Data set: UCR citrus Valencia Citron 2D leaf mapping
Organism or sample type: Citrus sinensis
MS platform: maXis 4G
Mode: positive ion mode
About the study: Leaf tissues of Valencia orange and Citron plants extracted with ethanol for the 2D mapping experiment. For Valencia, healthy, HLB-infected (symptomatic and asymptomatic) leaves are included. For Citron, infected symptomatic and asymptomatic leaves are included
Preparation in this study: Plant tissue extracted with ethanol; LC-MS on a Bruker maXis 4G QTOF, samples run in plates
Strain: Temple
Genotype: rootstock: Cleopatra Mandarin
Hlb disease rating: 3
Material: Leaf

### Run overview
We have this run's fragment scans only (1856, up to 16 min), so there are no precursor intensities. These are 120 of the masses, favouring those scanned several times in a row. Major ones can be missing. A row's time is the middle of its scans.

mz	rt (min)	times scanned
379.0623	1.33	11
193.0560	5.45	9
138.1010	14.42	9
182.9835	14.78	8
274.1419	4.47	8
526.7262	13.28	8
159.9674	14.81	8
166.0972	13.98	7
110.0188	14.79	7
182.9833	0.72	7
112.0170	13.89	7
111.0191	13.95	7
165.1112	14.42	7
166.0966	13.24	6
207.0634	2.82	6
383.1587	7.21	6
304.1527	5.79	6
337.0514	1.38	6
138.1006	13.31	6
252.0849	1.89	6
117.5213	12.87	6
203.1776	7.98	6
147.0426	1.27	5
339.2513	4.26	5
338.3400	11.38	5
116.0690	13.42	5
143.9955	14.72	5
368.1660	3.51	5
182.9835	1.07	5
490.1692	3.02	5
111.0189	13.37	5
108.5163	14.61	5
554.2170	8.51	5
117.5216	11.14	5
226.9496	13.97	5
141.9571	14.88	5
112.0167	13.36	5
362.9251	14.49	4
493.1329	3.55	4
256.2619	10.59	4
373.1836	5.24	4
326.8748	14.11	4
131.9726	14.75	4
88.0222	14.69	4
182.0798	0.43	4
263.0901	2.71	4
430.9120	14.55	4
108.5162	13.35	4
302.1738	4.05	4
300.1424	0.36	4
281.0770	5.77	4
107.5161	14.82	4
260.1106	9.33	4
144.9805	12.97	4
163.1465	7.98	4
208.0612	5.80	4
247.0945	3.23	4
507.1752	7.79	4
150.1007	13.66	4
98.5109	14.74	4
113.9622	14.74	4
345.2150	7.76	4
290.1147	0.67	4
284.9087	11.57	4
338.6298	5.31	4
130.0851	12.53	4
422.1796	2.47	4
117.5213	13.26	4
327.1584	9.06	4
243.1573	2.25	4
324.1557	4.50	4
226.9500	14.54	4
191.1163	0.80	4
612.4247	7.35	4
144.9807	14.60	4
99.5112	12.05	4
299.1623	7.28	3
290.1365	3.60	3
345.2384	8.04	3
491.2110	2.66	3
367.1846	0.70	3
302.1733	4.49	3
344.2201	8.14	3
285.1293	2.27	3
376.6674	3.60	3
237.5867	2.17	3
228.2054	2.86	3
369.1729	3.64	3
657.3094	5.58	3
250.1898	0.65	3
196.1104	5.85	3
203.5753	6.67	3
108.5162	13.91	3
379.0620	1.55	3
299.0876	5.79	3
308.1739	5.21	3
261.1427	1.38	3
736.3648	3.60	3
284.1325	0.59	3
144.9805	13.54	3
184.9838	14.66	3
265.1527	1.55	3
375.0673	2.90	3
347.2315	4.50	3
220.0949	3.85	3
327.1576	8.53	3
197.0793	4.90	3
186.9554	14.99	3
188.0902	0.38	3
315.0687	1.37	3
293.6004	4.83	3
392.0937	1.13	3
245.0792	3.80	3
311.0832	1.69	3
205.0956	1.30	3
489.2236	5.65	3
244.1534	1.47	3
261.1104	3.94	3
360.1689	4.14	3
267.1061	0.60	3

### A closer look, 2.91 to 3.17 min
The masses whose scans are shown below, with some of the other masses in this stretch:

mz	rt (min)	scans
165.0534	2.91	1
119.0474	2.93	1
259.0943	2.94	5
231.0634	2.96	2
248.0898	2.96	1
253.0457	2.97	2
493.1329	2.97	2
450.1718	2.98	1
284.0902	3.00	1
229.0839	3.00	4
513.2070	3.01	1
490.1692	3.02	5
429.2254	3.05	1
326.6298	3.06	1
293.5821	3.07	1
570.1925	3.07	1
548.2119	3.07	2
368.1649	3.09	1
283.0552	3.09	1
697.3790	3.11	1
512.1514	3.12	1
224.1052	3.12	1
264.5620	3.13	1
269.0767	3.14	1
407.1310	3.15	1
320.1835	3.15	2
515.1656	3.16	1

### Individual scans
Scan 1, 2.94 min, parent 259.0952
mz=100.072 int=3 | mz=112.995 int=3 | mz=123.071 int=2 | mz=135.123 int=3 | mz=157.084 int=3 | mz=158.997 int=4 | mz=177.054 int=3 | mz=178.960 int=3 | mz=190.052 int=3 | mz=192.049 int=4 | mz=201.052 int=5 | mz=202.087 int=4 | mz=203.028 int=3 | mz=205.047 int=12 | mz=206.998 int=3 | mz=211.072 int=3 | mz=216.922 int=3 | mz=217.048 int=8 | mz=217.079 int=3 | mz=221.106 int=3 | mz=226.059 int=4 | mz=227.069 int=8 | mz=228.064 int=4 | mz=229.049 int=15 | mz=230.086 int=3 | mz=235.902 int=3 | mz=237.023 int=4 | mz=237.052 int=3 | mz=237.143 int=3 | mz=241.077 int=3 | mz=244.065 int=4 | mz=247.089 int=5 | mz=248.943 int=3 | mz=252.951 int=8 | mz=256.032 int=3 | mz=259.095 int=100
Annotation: The ion is C15H15O4+. A better scan would help confirm this.

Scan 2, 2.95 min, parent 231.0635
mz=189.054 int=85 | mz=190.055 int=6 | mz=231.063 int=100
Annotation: The ion is C13H11O4+. A better scan would help confirm this.
Fragment ions: 231.063 precursor; 189.054 C11H9O3+

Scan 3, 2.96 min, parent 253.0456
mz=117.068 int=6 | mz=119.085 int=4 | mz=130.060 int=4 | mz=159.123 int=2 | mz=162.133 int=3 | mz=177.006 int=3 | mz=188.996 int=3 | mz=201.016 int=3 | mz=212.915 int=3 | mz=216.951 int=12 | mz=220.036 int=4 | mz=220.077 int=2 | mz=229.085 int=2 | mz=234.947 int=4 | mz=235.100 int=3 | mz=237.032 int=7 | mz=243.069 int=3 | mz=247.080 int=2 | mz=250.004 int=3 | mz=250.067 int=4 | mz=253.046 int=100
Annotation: The ion is C13H10NaO4+. Another ion of the same compound would help confirm this.

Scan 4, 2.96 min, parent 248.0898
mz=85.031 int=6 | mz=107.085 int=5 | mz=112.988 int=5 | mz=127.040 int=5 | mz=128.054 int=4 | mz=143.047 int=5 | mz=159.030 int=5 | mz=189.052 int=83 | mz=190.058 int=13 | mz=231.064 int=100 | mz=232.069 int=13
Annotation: The ion is C13H14NO4+.
Fragment ions: 231.064 C13H11O4+; 189.052 C11H9O3+; 143.047 C10H7O+; 107.085 C8H11+

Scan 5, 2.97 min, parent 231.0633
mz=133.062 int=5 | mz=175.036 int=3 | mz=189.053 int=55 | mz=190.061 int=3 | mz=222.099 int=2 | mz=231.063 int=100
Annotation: Likely formula C13H10O4 ([M+H]+, ion C13H11O4+).
Fragment ions: 231.063 precursor; 189.053 C11H9O3+; 175.036 C10H7O3+
Chance of each structure for C13H10O4 [M+H]+: 7-hydroxy-6-(3-oxobut-1-en-1-yl)-2H-chromen-2-one, CC(=O)C=Cc1cc2ccc(=O)oc2cc1O (0.30); 7-hydroxy-3-[(E)-3-oxobut-1-enyl]chromen-2-one, CC(=O)C=Cc1cc2ccc(O)cc2oc1=O (0.05); not listed (0.65)

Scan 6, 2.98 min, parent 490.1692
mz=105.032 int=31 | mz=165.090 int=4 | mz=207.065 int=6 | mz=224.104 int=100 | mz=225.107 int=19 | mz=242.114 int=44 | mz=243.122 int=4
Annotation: Likely formula C24H27NO10 ([M+H]+, ion C24H28NO10+).
Fragment ions: 243.122 C12H19O5+; 242.114 C15H16NO2+; 224.104 C15H14NO+; 207.065 C11H11O4+; 165.090 C10H13O2+; 105.032 C7H5O+
Chance of each structure for C24H27NO10 [M+H]+: O=C(O)CC(=O)OCC1OC(OC(CNC(=O)c2ccccc2)c2ccccc2)C(O)C(O)C1O (in silico) (0.19); not listed (0.81)

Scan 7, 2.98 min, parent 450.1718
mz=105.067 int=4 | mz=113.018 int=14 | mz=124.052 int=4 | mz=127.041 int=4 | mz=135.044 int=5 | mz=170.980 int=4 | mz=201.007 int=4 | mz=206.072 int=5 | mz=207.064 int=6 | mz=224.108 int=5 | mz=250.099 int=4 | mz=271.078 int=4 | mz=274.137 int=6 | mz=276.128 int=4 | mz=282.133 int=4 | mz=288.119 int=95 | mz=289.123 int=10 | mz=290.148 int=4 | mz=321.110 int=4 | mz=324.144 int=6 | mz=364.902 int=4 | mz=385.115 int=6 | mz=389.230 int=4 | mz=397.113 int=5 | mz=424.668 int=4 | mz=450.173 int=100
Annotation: Likely formula C20H29NO9 ([M+Na]+, ion C20H29NNaO9+). A better scan would help confirm this.
Fragment ions: 450.173 precursor; 324.144 C16H22NO6+; 282.133 C14H20NO5+; 207.064 C11H11O4+; 135.044 C8H7O2+

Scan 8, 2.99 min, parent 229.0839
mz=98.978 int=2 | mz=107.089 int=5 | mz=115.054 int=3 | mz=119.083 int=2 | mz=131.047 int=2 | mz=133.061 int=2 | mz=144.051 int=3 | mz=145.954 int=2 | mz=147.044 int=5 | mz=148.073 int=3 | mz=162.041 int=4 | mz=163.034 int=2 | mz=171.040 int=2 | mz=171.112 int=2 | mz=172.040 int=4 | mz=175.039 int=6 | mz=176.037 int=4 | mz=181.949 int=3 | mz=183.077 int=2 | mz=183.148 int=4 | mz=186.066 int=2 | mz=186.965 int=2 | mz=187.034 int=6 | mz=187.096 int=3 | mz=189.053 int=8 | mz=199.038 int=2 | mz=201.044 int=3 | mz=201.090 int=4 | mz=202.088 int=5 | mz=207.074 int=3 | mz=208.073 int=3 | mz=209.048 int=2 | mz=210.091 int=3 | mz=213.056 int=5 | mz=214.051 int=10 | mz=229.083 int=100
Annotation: The ion is C14H13O3+. A better scan would help confirm this.

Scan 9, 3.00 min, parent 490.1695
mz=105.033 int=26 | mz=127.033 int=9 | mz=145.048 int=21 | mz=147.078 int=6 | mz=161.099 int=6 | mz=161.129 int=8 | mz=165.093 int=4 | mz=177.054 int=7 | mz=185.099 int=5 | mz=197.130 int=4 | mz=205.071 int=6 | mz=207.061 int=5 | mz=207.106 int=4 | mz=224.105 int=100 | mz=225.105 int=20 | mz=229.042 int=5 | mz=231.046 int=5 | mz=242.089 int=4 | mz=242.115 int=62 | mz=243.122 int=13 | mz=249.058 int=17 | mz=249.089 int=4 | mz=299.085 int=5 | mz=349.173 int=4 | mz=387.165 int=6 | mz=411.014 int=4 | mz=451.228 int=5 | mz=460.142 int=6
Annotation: Likely formula C24H27NO10 ([M+H]+, ion C24H28NO10+). A better scan would help confirm this.
Fragment ions: 249.089 C17H13O2+; 249.058 C9H13O8+; 243.122 C12H19O5+; 242.115 C15H16NO2+; 231.046 C9H11O7+; 224.105 C15H14NO+; 197.130 C15H17+; 177.054 C10H9O3+; 147.078 C10H11O+; 145.048 C6H9O4+; 105.033 C7H5O+
Chance of each structure for C24H27NO10 [M+H]+: O=C(O)CC(=O)OCC1OC(OC(CNC(=O)c2ccccc2)c2ccccc2)C(O)C(O)C1O (in silico) (0.14); not listed (0.86)

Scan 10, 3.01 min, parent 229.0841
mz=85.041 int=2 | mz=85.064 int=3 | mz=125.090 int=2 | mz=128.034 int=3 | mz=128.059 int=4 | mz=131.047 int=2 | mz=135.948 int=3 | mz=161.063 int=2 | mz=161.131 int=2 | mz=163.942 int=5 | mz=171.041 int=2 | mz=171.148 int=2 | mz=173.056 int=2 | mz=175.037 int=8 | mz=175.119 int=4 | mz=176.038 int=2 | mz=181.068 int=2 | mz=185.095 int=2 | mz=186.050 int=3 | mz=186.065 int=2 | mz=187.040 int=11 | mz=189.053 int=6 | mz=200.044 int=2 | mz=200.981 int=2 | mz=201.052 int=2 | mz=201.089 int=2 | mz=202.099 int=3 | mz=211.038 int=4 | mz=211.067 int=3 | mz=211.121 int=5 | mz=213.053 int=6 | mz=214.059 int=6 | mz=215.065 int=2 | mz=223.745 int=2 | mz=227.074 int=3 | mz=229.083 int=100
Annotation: The ion is C14H13O3+. A better scan would help confirm this.

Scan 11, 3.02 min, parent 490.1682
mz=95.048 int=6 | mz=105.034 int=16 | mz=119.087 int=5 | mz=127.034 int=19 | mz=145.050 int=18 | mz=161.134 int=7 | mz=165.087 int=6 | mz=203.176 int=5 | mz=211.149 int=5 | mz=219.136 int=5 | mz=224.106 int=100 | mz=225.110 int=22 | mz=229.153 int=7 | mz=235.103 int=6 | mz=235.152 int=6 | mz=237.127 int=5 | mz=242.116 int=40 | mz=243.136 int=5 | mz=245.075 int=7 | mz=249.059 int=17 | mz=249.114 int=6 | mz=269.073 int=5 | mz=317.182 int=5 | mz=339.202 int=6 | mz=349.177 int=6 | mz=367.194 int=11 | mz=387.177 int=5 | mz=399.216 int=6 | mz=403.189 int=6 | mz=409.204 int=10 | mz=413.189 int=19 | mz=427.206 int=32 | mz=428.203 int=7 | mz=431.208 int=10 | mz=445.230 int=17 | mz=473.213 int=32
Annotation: Likely formula C24H27NO10 ([M+H]+, ion C24H28NO10+). A better scan would help confirm this.
Fragment ions: 387.177 C22H27O6+; 349.177 C23H25O3+; 249.059 C9H13O8+; 243.136 C16H19O2+; 242.116 C15H16NO2+; 237.127 C17H17O+; 224.106 C15H14NO+; 219.136 C14H19O2+; 105.034 C7H5O+; 95.048 C6H7O+
Chance of each structure for C24H27NO10 [M+H]+: O=C(O)CC(=O)OCC1OC(OC(CNC(=O)c2ccccc2)c2ccccc2)C(O)C(O)C1O (in silico) (0.14); not listed (0.86)

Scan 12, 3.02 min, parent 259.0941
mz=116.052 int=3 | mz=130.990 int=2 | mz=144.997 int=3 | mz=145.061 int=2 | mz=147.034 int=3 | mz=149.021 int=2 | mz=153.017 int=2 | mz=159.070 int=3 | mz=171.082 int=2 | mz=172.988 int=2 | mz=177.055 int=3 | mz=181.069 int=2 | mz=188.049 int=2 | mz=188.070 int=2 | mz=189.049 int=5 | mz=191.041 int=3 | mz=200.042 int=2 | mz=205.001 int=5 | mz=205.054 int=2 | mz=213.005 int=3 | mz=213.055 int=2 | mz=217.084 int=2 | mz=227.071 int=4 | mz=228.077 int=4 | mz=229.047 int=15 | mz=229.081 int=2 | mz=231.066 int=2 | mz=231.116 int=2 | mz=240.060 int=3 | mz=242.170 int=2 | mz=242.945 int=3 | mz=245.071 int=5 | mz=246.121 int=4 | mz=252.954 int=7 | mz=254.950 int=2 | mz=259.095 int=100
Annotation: The ion is C15H15O4+. A better scan would help confirm this.

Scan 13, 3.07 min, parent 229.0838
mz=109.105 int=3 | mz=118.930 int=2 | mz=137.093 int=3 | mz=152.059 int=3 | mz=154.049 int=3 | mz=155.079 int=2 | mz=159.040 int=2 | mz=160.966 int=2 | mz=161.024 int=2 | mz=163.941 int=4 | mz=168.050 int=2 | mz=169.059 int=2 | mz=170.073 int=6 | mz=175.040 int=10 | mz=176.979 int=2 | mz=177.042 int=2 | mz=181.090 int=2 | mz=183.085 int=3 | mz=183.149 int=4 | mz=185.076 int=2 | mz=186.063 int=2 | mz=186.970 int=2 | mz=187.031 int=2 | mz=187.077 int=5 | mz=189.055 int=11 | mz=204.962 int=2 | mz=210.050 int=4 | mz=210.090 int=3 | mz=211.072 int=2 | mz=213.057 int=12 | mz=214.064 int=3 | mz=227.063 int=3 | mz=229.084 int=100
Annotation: The ion is C14H13O3+. A better scan would help confirm this.

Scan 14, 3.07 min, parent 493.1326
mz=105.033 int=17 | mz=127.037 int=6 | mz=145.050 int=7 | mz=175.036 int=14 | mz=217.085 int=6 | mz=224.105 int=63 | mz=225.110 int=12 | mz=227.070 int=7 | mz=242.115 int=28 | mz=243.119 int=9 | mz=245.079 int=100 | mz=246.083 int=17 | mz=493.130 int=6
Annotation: The ion is C23H25O12+.
Fragment ions: 493.130 precursor; 245.079 C14H13O4+; 227.070 C14H11O3+; 217.085 C13H13O3+; 175.036 C10H7O3+; 127.037 C6H7O3+; 105.033 C7H5O+

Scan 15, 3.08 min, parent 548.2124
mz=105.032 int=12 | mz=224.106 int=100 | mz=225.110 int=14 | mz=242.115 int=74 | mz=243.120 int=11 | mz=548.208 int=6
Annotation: Tentative composition C27H34NO11+. A better scan would help confirm this.
Fragment ions: 548.208 precursor; 242.115 C15H16NO2+; 224.106 C15H14NO+; 105.032 C7H5O+

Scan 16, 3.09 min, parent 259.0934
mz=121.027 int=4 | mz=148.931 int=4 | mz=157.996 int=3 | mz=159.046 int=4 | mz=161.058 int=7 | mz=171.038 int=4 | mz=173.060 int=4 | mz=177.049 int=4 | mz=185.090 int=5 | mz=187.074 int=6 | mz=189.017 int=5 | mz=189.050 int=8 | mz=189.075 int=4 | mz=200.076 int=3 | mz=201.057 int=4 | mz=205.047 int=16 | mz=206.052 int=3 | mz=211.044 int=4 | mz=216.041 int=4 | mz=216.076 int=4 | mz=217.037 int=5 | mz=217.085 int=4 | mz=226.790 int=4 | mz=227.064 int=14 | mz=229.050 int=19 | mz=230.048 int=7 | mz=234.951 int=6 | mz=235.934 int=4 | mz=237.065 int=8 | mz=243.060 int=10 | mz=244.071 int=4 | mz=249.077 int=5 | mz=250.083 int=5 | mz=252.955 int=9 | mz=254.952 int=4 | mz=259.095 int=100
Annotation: Mass differences fit CH4O to 227.064, C2H2O3 to 185.090.

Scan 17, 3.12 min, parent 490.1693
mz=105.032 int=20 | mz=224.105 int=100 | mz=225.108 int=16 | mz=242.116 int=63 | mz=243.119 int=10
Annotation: Tentative composition C24H28NO10+.
Fragment ions: 242.116 C15H16NO2+; 224.105 C15H14NO+; 105.032 C7H5O+

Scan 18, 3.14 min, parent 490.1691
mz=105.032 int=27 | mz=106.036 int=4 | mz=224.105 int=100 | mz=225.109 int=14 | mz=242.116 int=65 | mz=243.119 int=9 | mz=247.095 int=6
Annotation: Tentative composition C24H28NO10+.
Fragment ions: 247.095 C14H15O4+; 242.116 C15H16NO2+; 224.105 C15H14NO+; 105.032 C7H5O+

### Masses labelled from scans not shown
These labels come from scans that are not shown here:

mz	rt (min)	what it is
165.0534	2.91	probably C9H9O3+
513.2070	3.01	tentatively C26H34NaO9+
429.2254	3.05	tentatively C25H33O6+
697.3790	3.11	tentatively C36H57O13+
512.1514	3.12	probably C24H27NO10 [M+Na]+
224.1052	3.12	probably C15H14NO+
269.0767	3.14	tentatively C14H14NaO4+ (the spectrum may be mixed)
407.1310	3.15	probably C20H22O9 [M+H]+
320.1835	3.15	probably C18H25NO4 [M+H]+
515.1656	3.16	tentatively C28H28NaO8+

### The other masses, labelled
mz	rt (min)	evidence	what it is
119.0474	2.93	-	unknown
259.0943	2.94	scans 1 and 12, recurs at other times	probably C15H15O4+ (perhaps background, or a peak's tail)
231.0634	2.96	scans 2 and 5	probably C13H10O4 [M+H]+
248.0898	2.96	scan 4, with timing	probably [M+NH4]+ of the molecule that gives 231.0634 (C13H10O4)
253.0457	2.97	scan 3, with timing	probably [M+Na]+ of the molecule that gives 231.0634 (C13H10O4)
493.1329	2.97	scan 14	C23H25O12+
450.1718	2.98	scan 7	probably C20H29NO9 [M+Na]+
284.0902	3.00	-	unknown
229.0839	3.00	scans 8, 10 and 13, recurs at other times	probably C14H13O3+ (perhaps background, or a peak's tail)
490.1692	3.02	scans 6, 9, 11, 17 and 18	probably C24H27NO10 [M+H]+
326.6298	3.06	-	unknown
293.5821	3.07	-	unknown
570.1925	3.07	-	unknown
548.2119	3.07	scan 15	tentatively C27H34NO11+
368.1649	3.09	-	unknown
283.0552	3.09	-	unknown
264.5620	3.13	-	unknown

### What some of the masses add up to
- At 2.96 min, 3 masses probably come from one molecule, C13H10O4: 231.0634 [M+H]+, 253.0457 [M+Na]+ and 248.0898 [M+NH4]+.